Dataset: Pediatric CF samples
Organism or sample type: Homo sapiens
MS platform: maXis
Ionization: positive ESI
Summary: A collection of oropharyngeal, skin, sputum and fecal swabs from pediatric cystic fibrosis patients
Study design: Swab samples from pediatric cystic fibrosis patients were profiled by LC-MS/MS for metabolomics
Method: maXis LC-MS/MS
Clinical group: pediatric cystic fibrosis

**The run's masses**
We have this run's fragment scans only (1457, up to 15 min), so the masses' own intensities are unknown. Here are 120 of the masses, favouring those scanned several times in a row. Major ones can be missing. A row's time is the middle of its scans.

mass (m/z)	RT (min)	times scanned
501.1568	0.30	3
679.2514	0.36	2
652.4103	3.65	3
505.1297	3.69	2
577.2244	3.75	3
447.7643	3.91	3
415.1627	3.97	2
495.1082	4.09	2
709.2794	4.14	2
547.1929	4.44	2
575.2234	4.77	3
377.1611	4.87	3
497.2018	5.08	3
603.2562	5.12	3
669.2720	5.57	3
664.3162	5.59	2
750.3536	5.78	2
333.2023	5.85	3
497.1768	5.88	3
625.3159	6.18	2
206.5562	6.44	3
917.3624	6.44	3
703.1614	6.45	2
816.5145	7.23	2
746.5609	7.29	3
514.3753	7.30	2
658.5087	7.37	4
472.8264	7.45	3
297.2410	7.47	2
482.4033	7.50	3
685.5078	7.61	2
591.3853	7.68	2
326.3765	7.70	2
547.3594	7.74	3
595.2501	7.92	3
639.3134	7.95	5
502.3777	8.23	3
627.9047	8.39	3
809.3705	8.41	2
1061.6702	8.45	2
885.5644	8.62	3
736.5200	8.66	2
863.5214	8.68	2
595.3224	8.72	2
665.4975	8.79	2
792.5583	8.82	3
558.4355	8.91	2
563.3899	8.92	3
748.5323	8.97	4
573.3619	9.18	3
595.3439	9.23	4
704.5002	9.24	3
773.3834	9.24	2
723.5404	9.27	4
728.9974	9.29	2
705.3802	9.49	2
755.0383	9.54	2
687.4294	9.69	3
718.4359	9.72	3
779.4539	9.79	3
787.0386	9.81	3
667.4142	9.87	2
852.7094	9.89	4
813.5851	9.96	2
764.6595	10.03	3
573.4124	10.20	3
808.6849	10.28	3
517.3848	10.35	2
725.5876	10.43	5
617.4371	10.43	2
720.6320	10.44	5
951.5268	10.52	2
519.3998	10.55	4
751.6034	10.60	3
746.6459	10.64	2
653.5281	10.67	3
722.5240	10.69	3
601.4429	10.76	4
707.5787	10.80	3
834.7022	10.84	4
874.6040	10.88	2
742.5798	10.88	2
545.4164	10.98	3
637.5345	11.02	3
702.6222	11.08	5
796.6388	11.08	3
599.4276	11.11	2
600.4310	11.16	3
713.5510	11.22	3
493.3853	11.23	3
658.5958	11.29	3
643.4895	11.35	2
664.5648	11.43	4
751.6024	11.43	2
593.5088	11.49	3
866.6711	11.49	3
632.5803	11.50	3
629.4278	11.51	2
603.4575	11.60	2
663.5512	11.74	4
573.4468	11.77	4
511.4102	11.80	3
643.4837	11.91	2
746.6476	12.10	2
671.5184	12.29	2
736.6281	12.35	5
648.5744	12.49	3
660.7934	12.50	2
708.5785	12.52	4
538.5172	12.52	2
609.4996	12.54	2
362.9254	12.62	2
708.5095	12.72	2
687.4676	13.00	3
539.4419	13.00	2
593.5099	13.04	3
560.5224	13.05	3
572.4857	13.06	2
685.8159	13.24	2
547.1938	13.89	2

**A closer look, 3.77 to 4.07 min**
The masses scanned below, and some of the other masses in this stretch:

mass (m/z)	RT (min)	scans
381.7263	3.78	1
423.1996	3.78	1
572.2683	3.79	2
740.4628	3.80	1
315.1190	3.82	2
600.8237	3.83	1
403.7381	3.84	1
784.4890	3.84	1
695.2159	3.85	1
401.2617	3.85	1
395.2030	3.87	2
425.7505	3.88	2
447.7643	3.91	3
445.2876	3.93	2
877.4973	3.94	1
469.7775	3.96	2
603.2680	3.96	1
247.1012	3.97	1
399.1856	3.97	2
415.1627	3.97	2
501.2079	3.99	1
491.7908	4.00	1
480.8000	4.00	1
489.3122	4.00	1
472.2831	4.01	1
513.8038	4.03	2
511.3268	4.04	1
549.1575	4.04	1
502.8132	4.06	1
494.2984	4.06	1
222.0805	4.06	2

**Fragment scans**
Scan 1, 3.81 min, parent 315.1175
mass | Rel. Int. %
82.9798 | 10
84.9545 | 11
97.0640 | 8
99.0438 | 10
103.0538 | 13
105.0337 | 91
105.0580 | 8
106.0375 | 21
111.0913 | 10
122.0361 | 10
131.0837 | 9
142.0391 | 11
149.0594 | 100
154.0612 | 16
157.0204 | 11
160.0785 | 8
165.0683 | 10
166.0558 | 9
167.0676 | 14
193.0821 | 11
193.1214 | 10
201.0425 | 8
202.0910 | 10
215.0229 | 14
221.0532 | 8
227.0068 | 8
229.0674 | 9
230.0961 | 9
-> Ion formula probably C16H20NaO5+. A better scan would help confirm this.
Annotated peaks:
  97.0640 = C6H9O+
  99.0438 = C5H7O2+
  103.0538 = C8H7+
  105.0337 = C7H5O+
  142.0391 = C8H7NaO+•
  149.0594 = C9H9O2+
  154.0612 = C8H10O3+•
  167.0676 = C7H12NaO3+
  193.0821 = C9H14NaO3+
  193.1214 = C12H17O2+
Chance of each structure for C16H20O5 [M+Na]+:
  2-[2-(2-prop-2-ynoxyethoxy)ethoxy]ethyl benzoate, C#CCOCCOCCOCCOC(=O)c1ccccc1 (24%)
  something else (76%)

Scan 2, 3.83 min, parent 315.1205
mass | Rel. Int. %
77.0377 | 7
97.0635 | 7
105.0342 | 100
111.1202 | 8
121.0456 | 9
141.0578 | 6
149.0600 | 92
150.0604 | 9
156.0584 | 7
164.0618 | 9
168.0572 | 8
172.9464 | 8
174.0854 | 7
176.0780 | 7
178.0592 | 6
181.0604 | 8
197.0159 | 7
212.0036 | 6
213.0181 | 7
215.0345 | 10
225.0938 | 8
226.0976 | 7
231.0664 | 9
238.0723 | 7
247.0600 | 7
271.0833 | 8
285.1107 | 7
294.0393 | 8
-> Ion formula probably C18H19O5+.

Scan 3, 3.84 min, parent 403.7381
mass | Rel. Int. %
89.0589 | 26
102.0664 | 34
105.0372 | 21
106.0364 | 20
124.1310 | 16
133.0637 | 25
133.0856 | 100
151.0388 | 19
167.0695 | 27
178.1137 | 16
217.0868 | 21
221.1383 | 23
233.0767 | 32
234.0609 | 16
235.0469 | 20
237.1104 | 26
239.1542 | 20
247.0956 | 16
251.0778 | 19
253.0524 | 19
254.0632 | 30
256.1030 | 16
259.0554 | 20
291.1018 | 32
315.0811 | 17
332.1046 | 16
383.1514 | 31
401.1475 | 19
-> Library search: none. Formula: undetermined. By mass alone: 133.0856 C6H13O3+, 89.0589 C4H9O2+.

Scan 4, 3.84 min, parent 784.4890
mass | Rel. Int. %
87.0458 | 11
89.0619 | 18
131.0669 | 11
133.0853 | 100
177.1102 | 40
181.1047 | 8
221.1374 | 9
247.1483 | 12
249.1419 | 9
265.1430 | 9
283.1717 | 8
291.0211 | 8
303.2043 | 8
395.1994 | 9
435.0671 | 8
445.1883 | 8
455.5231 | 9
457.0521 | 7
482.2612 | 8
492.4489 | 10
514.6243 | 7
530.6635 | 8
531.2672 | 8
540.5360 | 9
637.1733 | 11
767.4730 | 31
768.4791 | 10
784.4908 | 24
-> HO-PEG17-OH, OCCOCCOCCOCCOCCOCCOCCOCCOCCOCCOCCOCCOCCOCCOCCOCCOCCO; C34H70O18, [M+NH4]+. No standard was run.

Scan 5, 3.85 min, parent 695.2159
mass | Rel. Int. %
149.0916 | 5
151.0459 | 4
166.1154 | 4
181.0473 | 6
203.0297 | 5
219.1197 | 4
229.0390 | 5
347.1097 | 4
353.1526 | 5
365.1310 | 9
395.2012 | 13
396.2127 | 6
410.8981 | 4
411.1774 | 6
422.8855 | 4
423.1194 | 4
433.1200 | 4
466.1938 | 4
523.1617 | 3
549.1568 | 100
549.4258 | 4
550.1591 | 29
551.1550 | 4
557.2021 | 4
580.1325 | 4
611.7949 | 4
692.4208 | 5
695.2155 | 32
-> Ion formula probably C30H40NaO17+. A better scan would help confirm this.
Annotated peaks:
  181.0473 = C7H10NaO4+
  353.1526 = C25H21O2+
  365.1310 = C29H17+
  549.1568 = C24H30NaO13+
  695.2155 = C30H40NaO17+ precursor

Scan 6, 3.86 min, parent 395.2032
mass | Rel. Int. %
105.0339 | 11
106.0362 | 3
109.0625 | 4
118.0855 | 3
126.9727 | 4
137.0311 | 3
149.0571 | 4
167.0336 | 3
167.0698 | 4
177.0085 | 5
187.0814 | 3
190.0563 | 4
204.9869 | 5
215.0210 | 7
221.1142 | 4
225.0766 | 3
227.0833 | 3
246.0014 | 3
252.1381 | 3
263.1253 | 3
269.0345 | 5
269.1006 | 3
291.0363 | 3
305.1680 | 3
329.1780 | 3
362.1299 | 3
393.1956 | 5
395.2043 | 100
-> Composition C19H32NaO7+; not identified further. This ion alone may not settle the call.

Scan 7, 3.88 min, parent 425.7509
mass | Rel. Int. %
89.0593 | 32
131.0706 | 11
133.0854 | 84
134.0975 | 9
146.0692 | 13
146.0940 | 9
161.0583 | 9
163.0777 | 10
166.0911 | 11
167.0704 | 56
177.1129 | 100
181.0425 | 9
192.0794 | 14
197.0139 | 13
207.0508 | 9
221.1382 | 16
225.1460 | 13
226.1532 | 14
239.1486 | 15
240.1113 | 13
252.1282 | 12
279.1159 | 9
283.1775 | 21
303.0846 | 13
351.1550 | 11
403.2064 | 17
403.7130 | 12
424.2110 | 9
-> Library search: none. Formula: undetermined. By mass alone: 167.0704 C9H11O3+, 131.0706 C6H11O3+, 89.0593 C4H9O2+.

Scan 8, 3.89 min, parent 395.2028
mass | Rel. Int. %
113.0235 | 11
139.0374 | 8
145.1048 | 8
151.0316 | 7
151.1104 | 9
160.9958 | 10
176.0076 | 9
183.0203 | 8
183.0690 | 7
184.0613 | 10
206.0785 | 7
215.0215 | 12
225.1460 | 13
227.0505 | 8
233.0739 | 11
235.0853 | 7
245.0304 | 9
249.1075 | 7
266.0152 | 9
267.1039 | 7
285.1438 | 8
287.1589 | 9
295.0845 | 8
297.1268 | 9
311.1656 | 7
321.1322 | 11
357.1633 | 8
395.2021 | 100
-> Composition C19H32NaO7+; not identified further. This ion alone may not settle the call.

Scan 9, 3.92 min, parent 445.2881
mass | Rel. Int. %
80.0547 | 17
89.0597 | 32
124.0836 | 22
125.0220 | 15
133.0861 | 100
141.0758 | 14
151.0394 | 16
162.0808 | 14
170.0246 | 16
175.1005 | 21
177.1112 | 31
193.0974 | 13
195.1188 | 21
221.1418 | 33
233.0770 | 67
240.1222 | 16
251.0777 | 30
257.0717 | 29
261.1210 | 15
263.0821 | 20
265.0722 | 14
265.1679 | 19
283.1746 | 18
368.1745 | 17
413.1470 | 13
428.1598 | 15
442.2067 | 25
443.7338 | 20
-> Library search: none. Formula: undetermined. By mass alone: 133.0861 C6H13O3+, 89.0597 C4H9O2+.

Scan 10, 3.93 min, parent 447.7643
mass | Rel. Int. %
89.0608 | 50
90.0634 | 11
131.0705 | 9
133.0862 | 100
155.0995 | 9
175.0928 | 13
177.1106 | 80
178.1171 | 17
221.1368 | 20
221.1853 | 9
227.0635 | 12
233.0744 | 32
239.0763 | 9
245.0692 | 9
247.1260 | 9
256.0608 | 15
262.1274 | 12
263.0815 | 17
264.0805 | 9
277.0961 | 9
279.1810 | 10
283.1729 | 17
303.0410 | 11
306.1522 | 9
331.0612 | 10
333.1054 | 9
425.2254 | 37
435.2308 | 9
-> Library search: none. Formula: undetermined. By mass alone: 133.0862 C6H13O3+, 131.0705 C6H11O3+.

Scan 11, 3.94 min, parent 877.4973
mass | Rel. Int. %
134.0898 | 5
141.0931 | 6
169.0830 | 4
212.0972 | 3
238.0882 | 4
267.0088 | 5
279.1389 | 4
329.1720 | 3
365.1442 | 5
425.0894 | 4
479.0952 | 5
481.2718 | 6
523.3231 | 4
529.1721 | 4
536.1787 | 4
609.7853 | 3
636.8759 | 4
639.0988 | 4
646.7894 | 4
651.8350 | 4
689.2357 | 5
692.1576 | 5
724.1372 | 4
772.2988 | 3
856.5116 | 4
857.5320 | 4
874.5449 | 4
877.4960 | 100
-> Ion formula probably C38H78NaO20+. This ion alone may not settle the call.

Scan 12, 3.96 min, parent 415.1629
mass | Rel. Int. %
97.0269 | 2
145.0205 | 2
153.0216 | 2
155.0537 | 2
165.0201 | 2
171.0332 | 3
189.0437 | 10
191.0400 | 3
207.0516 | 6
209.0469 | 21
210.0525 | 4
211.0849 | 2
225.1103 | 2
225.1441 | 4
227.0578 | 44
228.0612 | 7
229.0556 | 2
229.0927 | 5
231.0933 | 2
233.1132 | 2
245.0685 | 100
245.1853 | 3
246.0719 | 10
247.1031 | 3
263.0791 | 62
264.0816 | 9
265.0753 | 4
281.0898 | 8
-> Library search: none. Tentative formulas, best first: C17H27N4O6S+ 0.11.

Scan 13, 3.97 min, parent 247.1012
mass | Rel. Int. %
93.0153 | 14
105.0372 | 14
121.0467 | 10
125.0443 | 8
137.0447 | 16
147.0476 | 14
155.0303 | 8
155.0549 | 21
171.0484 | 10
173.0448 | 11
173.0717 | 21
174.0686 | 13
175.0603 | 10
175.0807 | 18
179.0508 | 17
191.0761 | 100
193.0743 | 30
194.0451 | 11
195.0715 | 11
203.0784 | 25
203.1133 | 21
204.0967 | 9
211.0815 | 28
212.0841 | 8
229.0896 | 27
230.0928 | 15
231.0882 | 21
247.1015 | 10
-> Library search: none. Formula: undetermined.

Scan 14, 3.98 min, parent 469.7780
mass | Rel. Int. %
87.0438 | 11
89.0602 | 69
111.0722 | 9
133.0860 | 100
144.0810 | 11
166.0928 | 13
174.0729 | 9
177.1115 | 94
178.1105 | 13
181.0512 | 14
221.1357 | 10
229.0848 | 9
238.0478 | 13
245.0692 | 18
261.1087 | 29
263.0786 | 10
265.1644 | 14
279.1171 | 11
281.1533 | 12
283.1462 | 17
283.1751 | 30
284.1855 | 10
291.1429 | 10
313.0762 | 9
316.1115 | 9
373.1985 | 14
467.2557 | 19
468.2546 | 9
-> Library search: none. Formula: undetermined. By mass alone: 144.0810 C10H10N+, 133.0860 C6H13O3+, 89.0602 C4H9O2+, 87.0438 C4H7O2+.

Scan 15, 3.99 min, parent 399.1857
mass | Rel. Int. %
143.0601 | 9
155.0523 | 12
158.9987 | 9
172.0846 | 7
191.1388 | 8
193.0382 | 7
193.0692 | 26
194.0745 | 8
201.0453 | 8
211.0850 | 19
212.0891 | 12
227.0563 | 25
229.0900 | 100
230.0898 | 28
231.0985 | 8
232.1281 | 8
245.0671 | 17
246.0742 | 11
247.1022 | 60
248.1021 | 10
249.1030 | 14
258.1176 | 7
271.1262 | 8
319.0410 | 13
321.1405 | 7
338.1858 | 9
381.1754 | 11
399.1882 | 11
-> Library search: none. Formula: undetermined. Neutral losses: H2O to 381.1754. By mass alone: 143.0601 C9H7N2+.

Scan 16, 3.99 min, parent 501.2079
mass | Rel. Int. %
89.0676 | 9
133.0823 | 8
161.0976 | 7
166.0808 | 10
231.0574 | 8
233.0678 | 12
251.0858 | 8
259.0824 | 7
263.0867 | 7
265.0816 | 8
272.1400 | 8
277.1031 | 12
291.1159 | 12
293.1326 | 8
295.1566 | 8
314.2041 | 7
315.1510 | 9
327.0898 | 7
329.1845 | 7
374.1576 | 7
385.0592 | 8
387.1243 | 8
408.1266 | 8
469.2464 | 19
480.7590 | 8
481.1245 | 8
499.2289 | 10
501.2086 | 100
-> Ion formula probably C25H34NaO9+. A better scan would help confirm this.

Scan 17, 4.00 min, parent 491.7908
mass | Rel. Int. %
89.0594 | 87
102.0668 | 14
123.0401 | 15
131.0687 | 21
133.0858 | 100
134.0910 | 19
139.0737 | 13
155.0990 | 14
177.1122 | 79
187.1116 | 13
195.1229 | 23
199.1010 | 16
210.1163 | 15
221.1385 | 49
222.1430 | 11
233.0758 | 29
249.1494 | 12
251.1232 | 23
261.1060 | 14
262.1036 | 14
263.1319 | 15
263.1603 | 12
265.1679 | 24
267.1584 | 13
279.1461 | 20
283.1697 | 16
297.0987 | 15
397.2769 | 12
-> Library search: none. Formula: undetermined. By mass alone: 133.0858 C6H13O3+, 89.0594 C4H9O2+.

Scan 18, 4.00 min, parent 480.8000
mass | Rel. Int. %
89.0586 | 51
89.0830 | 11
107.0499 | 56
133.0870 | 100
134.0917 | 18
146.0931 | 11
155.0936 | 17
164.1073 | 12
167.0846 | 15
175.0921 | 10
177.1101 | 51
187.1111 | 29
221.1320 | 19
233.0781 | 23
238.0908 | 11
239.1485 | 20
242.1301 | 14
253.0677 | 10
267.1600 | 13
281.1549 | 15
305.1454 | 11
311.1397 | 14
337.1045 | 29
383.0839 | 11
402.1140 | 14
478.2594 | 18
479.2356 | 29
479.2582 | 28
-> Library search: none. Formula: undetermined. By mass alone: 164.1073 C10H14NO+, 89.0586 C4H9O2+.

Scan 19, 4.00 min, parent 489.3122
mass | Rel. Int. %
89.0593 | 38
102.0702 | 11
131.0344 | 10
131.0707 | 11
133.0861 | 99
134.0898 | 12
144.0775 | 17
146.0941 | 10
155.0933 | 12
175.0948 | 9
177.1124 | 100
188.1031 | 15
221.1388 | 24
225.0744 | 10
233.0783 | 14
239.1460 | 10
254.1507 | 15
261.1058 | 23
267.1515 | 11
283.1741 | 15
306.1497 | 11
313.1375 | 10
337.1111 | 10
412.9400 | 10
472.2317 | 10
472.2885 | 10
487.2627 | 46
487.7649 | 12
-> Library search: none. Formula: undetermined. By mass alone: 133.0861 C6H13O3+, 131.0707 C6H11O3+, 89.0593 C4H9O2+.

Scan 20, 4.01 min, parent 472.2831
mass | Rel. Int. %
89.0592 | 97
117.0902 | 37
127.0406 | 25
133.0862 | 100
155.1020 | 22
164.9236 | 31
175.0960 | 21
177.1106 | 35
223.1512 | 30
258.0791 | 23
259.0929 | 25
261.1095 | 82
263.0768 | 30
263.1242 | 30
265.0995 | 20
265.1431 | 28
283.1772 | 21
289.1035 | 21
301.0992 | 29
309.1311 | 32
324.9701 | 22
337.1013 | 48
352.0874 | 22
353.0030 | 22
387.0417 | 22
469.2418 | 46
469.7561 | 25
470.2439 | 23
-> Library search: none. Formula: undetermined. By mass alone: 133.0862 C6H13O3+, 89.0592 C4H9O2+.

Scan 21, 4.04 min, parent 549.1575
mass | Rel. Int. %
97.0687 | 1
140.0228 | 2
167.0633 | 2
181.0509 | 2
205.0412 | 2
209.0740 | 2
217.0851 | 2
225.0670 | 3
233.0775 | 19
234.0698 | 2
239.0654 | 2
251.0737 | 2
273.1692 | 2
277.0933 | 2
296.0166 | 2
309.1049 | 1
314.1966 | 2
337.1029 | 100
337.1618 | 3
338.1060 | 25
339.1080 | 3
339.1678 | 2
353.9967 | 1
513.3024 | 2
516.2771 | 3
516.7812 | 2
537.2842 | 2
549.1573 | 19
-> Tentatively COc1cc(C(=O)OCC2OC(Oc3cc(OC)c(OC)c(OC)c3)C(O)C(O)C2O)cc(OC)c1O or a related isomer (C24H30O13, [M+Na]+). This ion alone may not settle the call.
Annotated peaks:
  233.0775 = C11H14NaO4+
  337.1029 = C18H18NaO5+
  549.1573 = C24H30NaO13+ precursor

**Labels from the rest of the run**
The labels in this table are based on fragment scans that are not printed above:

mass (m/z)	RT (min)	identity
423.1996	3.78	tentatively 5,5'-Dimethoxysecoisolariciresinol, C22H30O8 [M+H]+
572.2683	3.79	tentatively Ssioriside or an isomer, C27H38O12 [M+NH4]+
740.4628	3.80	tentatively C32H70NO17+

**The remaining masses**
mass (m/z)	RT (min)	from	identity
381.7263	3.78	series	likely a PEG-type polymer or detergent, one of a series 44.026 Da apart in neutral mass
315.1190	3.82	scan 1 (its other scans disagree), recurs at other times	tentatively C16H20NaO5+ (perhaps background, or a peak's tail)
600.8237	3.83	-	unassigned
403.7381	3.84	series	likely a PEG-type polymer or detergent, one of a series 44.026 Da apart in neutral mass
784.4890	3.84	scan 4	likely HO-PEG17-OH, C34H70O18 [M+NH4]+, usually a lab contaminant
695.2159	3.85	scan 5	tentatively C30H40NaO17+
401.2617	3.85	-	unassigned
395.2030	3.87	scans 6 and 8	probably C19H32NaO7+
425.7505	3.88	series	likely a PEG-type polymer or detergent, one of a series 44.026 Da apart in neutral mass
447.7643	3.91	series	likely a PEG-type polymer or detergent, one of a series 44.026 Da apart in neutral mass
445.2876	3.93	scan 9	unassigned
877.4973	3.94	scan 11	tentatively C38H78NaO20+
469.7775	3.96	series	likely a PEG-type polymer or detergent, one of a series 44.026 Da apart in neutral mass
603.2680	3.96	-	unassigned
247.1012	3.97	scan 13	unassigned
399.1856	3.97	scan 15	unassigned
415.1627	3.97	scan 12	unassigned
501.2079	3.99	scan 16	tentatively C25H34NaO9+
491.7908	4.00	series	likely a PEG-type polymer or detergent, one of a series 44.026 Da apart in neutral mass
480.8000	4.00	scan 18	unassigned
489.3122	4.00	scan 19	unassigned
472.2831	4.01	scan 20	unassigned
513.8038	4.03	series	likely a PEG-type polymer or detergent, one of a series 44.026 Da apart in neutral mass
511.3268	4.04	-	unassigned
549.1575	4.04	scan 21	tentatively COc1cc(C(=O)OCC2OC(Oc3cc(OC)c(OC)c(OC)c3)C(O)C(O)C2O)cc(OC)c1O or an isomer, C24H30O13 [M+Na]+
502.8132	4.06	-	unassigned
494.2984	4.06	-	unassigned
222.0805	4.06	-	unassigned